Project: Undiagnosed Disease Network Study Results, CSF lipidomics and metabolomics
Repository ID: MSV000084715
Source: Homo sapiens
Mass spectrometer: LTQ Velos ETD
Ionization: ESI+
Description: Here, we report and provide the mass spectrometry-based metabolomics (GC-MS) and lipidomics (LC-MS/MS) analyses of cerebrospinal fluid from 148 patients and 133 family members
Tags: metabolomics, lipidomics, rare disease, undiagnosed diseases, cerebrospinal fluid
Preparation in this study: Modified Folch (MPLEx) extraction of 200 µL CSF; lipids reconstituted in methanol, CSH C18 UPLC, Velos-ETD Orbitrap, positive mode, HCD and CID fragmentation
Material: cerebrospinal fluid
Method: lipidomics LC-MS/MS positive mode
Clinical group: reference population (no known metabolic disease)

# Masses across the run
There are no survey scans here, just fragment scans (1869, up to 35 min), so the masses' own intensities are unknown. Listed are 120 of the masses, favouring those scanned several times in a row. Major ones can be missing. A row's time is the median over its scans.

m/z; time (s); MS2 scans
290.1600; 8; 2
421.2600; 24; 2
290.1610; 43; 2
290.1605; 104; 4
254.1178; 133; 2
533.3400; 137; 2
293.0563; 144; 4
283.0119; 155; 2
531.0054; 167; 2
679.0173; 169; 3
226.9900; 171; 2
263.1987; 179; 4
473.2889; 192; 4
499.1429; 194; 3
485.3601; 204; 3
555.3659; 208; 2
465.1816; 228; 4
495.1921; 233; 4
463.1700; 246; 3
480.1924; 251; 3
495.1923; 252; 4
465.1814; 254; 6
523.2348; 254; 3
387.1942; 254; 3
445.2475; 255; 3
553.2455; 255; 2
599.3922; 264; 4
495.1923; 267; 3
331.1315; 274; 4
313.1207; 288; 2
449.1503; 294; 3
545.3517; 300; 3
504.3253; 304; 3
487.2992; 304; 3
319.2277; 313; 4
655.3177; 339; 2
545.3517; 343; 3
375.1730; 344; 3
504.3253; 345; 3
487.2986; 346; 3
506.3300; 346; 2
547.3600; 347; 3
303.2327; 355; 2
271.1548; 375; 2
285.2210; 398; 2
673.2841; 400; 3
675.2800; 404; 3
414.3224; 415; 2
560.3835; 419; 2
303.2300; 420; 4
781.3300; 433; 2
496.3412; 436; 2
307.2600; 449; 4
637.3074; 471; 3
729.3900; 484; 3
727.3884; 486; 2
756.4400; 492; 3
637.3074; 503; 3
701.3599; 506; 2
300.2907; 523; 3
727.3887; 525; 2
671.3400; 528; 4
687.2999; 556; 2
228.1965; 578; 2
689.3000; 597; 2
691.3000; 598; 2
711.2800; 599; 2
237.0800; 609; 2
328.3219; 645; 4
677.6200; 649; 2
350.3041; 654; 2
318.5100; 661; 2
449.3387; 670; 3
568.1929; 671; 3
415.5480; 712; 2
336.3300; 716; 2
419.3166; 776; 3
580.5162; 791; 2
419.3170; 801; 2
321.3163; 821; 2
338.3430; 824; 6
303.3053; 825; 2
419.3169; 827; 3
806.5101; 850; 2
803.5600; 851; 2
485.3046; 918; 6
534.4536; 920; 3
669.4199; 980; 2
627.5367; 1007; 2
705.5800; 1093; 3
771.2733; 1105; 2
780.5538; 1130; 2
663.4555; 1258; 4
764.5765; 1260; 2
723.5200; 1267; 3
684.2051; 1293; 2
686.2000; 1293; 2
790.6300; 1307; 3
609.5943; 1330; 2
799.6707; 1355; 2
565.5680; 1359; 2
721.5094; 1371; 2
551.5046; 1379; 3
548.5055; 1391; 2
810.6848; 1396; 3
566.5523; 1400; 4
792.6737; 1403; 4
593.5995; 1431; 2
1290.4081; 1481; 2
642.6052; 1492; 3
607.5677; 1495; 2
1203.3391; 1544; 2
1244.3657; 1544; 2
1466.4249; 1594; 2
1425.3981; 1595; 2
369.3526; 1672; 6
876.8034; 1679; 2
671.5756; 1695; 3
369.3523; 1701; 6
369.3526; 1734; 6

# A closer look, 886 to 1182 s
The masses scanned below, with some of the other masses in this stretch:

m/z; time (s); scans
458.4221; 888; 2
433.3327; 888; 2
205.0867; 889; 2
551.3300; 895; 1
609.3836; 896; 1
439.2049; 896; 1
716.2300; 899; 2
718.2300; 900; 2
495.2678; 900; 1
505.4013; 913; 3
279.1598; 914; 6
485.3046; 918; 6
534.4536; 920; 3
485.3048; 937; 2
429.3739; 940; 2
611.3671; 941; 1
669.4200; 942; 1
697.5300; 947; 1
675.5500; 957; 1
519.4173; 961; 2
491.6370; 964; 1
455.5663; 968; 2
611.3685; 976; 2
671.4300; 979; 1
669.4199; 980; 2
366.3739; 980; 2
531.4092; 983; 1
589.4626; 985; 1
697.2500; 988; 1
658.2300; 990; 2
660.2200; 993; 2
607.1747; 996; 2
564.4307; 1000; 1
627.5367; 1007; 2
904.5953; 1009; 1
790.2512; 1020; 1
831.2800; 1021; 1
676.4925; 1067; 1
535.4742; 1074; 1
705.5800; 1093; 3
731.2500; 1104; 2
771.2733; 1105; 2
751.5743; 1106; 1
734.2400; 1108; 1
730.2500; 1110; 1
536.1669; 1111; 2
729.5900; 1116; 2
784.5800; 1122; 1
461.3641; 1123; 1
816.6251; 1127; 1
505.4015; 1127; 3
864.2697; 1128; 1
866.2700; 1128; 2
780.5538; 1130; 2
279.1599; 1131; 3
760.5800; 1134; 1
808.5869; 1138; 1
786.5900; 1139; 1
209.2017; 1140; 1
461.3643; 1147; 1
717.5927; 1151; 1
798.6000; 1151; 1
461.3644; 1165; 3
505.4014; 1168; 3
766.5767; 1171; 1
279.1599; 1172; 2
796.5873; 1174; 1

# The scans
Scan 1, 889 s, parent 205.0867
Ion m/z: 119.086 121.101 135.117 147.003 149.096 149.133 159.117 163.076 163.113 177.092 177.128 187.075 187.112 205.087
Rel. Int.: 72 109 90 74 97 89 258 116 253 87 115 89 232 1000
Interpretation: Best ion formula, uncertain: C12H13O3+. This scan alone may not settle the call.

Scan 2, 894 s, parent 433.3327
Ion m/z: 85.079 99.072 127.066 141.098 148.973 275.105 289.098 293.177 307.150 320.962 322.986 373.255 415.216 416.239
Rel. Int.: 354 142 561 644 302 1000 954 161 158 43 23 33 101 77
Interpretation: Best ion formula, uncertain: C27H45O4+. This scan alone may not settle the call. Much of the strong signal is not assigned to this ion.

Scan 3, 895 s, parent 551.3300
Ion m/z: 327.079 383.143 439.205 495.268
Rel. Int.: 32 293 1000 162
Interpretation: Tentatively bis(2,4-ditert-butylphenyl) phenyl phosphate, CC(C)(C)c1ccc(OP(=O)(Oc2ccccc2)Oc2ccc(C(C)(C)C)cc2C(C)(C)C)c(C(C)(C)C)c1 (C34H47O4P, [M+H]+). (p = 0.55).
Chance of each structure for C34H47O4P [M+H]+: bis(2,4-ditert-butylphenyl) phenyl phosphate, CC(C)(C)c1ccc(OP(=O)(Oc2ccccc2)Oc2ccc(C(C)(C)C)cc2C(C)(C)C)c(C(C)(C)C)c1, p=0.55 | something else, p=0.45
Annotated peaks: 383.143 C22H24O4P+ loss of C12H24 | 439.205 C26H32O4P+ loss of C8H16 | 495.268 C30H40O4P+ loss of C4H8

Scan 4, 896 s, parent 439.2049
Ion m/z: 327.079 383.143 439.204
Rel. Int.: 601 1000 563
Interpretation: Likely formula C26H31O4P ([M+H]+, ion C26H32O4P+). (p = 0.78).
Annotated peaks: 327.079 C18H16O4P+ loss of C8H16 | 383.143 C22H24O4P+ loss of C4H8 | 439.204 C26H32O4P+ (precursor)

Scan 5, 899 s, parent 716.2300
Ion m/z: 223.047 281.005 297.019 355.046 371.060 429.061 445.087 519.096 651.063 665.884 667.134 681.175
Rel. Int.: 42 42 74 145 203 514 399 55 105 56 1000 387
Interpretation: Reads as siloxane background ion. This scan alone may not settle the call. (p = 0.93)

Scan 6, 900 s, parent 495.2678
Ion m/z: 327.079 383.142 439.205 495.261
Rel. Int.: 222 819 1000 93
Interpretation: Tentatively tris(4-tert-butylphenyl) phosphate, CC(C)(C)c1ccc(OP(=O)(Oc2ccc(C(C)(C)C)cc2)Oc2ccc(C(C)(C)C)cc2)cc1 (C30H39O4P, [M+H]+). (p = 0.53).
Chance of each structure for C30H39O4P [M+H]+: tris(4-tert-butylphenyl) phosphate, CC(C)(C)c1ccc(OP(=O)(Oc2ccc(C(C)(C)C)cc2)Oc2ccc(C(C)(C)C)cc2)cc1, p=0.53 | Tris(tert-butylphenyl) phosphate, CC(C)(C)c1ccccc1OP(=O)(Oc1ccccc1C(C)(C)C)Oc1ccccc1C(C)(C)C, p=0.09 | tris[4-(2-methylpropyl)phenyl] phosphate, CC(C)Cc1ccc(OP(=O)(Oc2ccc(CC(C)C)cc2)Oc2ccc(CC(C)C)cc2)cc1, p=0.06 | something else, p=0.32
Annotated peaks: 327.079 C18H16O4P+ loss of C12H24 | 383.142 C22H24O4P+ loss of C8H16 | 439.205 C26H32O4P+ loss of C4H8

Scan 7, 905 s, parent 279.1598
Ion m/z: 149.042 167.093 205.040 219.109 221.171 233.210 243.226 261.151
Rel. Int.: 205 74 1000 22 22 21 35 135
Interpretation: Composition C16H23O4+; not identified further. This scan alone may not settle the call. Much of the strong signal is not assigned to this ion.

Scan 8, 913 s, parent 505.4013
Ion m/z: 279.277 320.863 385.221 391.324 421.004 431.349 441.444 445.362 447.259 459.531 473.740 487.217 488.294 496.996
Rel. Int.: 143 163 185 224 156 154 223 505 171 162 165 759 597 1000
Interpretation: Best ion formula, uncertain: C30H53N2O4+. This scan alone may not settle the call. Much of the strong signal is not assigned to this ion.

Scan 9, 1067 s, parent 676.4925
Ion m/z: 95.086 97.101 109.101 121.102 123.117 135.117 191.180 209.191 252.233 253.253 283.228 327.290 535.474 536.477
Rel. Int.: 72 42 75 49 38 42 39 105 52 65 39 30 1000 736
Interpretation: phosphatidylethanolamine; PE 31:1; C36H70NO8P; [M+H]+.
Annotated peaks: 95.086 C7H11+ | 97.101 C7H13+ | 109.101 C8H13+ | 121.102 C9H13+ | 135.117 C10H15+ | 209.191 C14H25O+ | 252.233 C16H30NO+ | 253.253 C17H33O+ | 535.474 C34H63O4+ loss of C2H8NO4P

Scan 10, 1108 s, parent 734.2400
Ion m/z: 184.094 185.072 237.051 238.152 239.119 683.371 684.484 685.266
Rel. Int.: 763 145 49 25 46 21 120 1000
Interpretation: Ranked ion formulas (unconfirmed): C37H40N3O11S+ 0.10.

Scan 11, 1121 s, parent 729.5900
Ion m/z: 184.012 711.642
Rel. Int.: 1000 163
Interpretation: Best ion formula, uncertain: C41H82N2O6P+. This scan alone may not settle the call.

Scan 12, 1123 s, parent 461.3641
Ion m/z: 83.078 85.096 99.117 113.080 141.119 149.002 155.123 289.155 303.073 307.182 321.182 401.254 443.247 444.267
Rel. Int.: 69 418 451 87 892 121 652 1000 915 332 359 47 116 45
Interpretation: Composition C29H49O4+; not identified further. This scan alone may not settle the call. Much of the strong signal is not assigned to this ion.

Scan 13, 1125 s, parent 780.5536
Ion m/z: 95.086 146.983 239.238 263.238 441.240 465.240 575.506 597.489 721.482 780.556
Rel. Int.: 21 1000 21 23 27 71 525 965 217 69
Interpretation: Likely formula C42H80NO8P ([M+Na]+, ion C42H80NNaO8P+). (p = 0.83). Class: Glycerophospholipids.
Annotated peaks: 146.983 C2H5NaO4P+ | 465.240 C23H39NaO6P+ | 575.506 C37H67O4+ | 721.482 C39H71NaO8P+ loss of C3H9N | 780.556 C42H80NNaO8P+ (precursor)

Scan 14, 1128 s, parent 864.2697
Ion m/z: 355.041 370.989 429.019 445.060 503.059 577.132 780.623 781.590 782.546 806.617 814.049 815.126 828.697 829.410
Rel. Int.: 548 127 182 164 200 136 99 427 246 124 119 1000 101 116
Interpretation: Reads as siloxane background ion. This scan alone may not settle the call. (p = 0.93)

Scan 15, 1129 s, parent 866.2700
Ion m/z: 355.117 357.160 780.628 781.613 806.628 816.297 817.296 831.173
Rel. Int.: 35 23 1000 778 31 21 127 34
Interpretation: Reads as siloxane background ion. This scan alone may not settle the call. (p = 0.93)

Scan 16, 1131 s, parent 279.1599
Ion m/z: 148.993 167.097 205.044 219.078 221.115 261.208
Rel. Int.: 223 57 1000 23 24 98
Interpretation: Composition C16H23O4+; not identified further. This scan alone may not settle the call. Much of the strong signal is not assigned to this ion.

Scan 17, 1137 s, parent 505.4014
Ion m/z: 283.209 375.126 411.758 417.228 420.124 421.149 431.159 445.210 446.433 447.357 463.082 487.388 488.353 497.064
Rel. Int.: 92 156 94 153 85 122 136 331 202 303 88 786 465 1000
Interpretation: Best ion formula, uncertain: C30H53N2O4+. This scan alone may not settle the call.

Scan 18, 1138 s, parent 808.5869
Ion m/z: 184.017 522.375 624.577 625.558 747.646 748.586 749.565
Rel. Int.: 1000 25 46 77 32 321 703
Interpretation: A weak lead: PC 38:5, C46H82NO8P, [M+H]+.

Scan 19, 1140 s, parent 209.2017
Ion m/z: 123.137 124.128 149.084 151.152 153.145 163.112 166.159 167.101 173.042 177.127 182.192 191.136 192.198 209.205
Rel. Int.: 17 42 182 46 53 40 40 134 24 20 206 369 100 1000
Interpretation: Precursor loses HCN to 182.192. By mass alone: 166.159 C11H20N+.

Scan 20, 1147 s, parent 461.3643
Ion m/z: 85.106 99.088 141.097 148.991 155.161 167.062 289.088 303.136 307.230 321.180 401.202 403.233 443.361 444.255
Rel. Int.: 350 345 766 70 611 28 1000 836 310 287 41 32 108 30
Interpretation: Composition C29H49O4+; not identified further. This scan alone may not settle the call. Much of the strong signal is not assigned to this ion.

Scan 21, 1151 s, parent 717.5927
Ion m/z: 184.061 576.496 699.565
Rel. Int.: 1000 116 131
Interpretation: Best ion formula, uncertain: C40H82N2O6P+.

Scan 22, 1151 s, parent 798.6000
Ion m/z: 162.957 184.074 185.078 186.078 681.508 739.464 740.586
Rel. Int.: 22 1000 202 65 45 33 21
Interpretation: Composition C45H85NO8P+; not identified further. (p = 0.99). Class: Glycerophospholipids.
Annotated peaks: 184.074 C5H15NO4P+

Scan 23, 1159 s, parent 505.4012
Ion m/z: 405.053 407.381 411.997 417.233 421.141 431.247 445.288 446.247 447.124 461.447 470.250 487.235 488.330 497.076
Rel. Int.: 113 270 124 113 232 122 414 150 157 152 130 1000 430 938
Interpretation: Best ion formula, uncertain: C30H53N2O4+. This scan alone may not settle the call.

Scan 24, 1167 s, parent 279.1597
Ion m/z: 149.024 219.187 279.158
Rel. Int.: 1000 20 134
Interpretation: Tentatively Dibutyl phthalate, CCCCOC(=O)c1ccccc1C(=O)OCCCC or a related isomer (C16H22O4, [M+H]+). (p = 0.51). Class: Benzene and substituted derivatives.
Annotated peaks: 149.024 C8H5O3+ loss of C8H18O | 279.158 C16H23O4+ (precursor)

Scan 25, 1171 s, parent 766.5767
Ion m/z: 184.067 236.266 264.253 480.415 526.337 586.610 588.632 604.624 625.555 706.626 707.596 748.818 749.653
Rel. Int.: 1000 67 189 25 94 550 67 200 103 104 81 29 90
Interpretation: Best ion formula, uncertain: C44H81NO7P+. Much of the strong signal is not assigned to this ion.

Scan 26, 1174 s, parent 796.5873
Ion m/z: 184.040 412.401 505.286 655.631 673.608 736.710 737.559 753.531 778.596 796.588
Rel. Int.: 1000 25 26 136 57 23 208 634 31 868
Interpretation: Likely formula C45H82NO8P ([M+H]+, ion C45H83NO8P+). (p = 0.84).
Annotated peaks: 184.040 C11H6NO2+ | 655.631 C44H81NO2+• | 753.531 C42H76NO8P+• | 796.588 C45H83NO8P+ (precursor)

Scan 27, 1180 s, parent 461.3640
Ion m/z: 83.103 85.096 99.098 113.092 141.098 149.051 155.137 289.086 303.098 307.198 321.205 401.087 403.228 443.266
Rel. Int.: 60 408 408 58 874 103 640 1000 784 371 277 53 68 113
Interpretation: Composition C29H49O4+; not identified further. This scan alone may not settle the call. Much of the strong signal is not assigned to this ion.

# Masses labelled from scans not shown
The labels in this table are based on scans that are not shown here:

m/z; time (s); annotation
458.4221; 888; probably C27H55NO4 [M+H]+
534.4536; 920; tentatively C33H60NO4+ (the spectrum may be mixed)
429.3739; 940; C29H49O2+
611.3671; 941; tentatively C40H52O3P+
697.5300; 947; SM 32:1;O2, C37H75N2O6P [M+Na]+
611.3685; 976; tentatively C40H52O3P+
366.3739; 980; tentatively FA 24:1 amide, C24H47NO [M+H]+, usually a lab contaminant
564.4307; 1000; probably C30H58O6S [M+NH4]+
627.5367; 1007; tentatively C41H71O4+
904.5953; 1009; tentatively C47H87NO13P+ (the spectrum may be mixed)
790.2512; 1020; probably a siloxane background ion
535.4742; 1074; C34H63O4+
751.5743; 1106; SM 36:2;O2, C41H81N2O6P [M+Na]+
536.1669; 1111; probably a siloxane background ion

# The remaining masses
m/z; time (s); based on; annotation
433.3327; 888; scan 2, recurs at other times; tentatively C27H45O4+ (the spectrum may be mixed) (perhaps background, or a peak's tail)
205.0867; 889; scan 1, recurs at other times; tentatively C12H13O3+ (perhaps background, or a peak's tail)
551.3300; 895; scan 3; tentatively bis(2,4-ditert-butylphenyl) phenyl phosphate, C34H47O4P [M+H]+, usually a lab contaminant
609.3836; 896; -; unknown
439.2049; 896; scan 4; probably C26H31O4P [M+H]+
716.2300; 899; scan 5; probably a siloxane background ion
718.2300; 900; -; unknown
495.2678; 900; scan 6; tentatively tris(4-tert-butylphenyl) phosphate, C30H39O4P [M+H]+, usually a lab contaminant
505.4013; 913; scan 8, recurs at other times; tentatively C30H53N2O4+ (the spectrum may be mixed) (perhaps background, or a peak's tail)
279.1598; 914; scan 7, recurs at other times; probably C16H23O4+ (the spectrum may be mixed) (perhaps background, or a peak's tail)
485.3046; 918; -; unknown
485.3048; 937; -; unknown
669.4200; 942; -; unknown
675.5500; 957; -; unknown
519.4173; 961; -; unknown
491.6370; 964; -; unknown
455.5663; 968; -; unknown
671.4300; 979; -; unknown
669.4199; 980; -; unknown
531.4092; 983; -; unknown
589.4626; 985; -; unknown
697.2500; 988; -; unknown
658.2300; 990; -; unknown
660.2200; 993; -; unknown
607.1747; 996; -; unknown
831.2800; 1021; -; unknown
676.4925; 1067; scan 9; PE 31:1, C36H70NO8P [M+H]+
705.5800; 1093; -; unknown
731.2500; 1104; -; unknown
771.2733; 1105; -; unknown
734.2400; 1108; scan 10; unknown
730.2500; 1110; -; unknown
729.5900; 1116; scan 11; tentatively C41H82N2O6P+
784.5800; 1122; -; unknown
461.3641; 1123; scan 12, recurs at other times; probably C29H49O4+ (the spectrum may be mixed) (perhaps background, or a peak's tail)
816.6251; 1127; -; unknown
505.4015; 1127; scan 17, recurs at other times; tentatively C30H53N2O4+ (perhaps background, or a peak's tail)
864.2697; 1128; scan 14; probably a siloxane background ion
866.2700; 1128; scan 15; probably a siloxane background ion
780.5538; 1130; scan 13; probably C42H80NO8P [M+Na]+
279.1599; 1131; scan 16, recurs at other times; probably C16H23O4+ (the spectrum may be mixed) (perhaps background, or a peak's tail)
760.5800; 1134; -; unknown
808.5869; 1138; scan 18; tentatively PC 38:5, C46H82NO8P [M+H]+
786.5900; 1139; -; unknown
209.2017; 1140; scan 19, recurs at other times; unknown (perhaps background, or a peak's tail)
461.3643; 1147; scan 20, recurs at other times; probably C29H49O4+ (the spectrum may be mixed) (perhaps background, or a peak's tail)
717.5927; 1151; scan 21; tentatively C40H82N2O6P+
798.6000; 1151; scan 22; C45H85NO8P+
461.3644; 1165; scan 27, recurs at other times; probably C29H49O4+ (the spectrum may be mixed) (perhaps background, or a peak's tail)
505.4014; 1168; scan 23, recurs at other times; tentatively C30H53N2O4+ (perhaps background, or a peak's tail)
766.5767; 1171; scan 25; tentatively C44H81NO7P+ (the spectrum may be mixed)
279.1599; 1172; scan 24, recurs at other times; tentatively Dibutyl phthalate or an isomer, C16H22O4 [M+H]+, usually a lab contaminant (perhaps background, or a peak's tail)
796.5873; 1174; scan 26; probably C45H82NO8P [M+H]+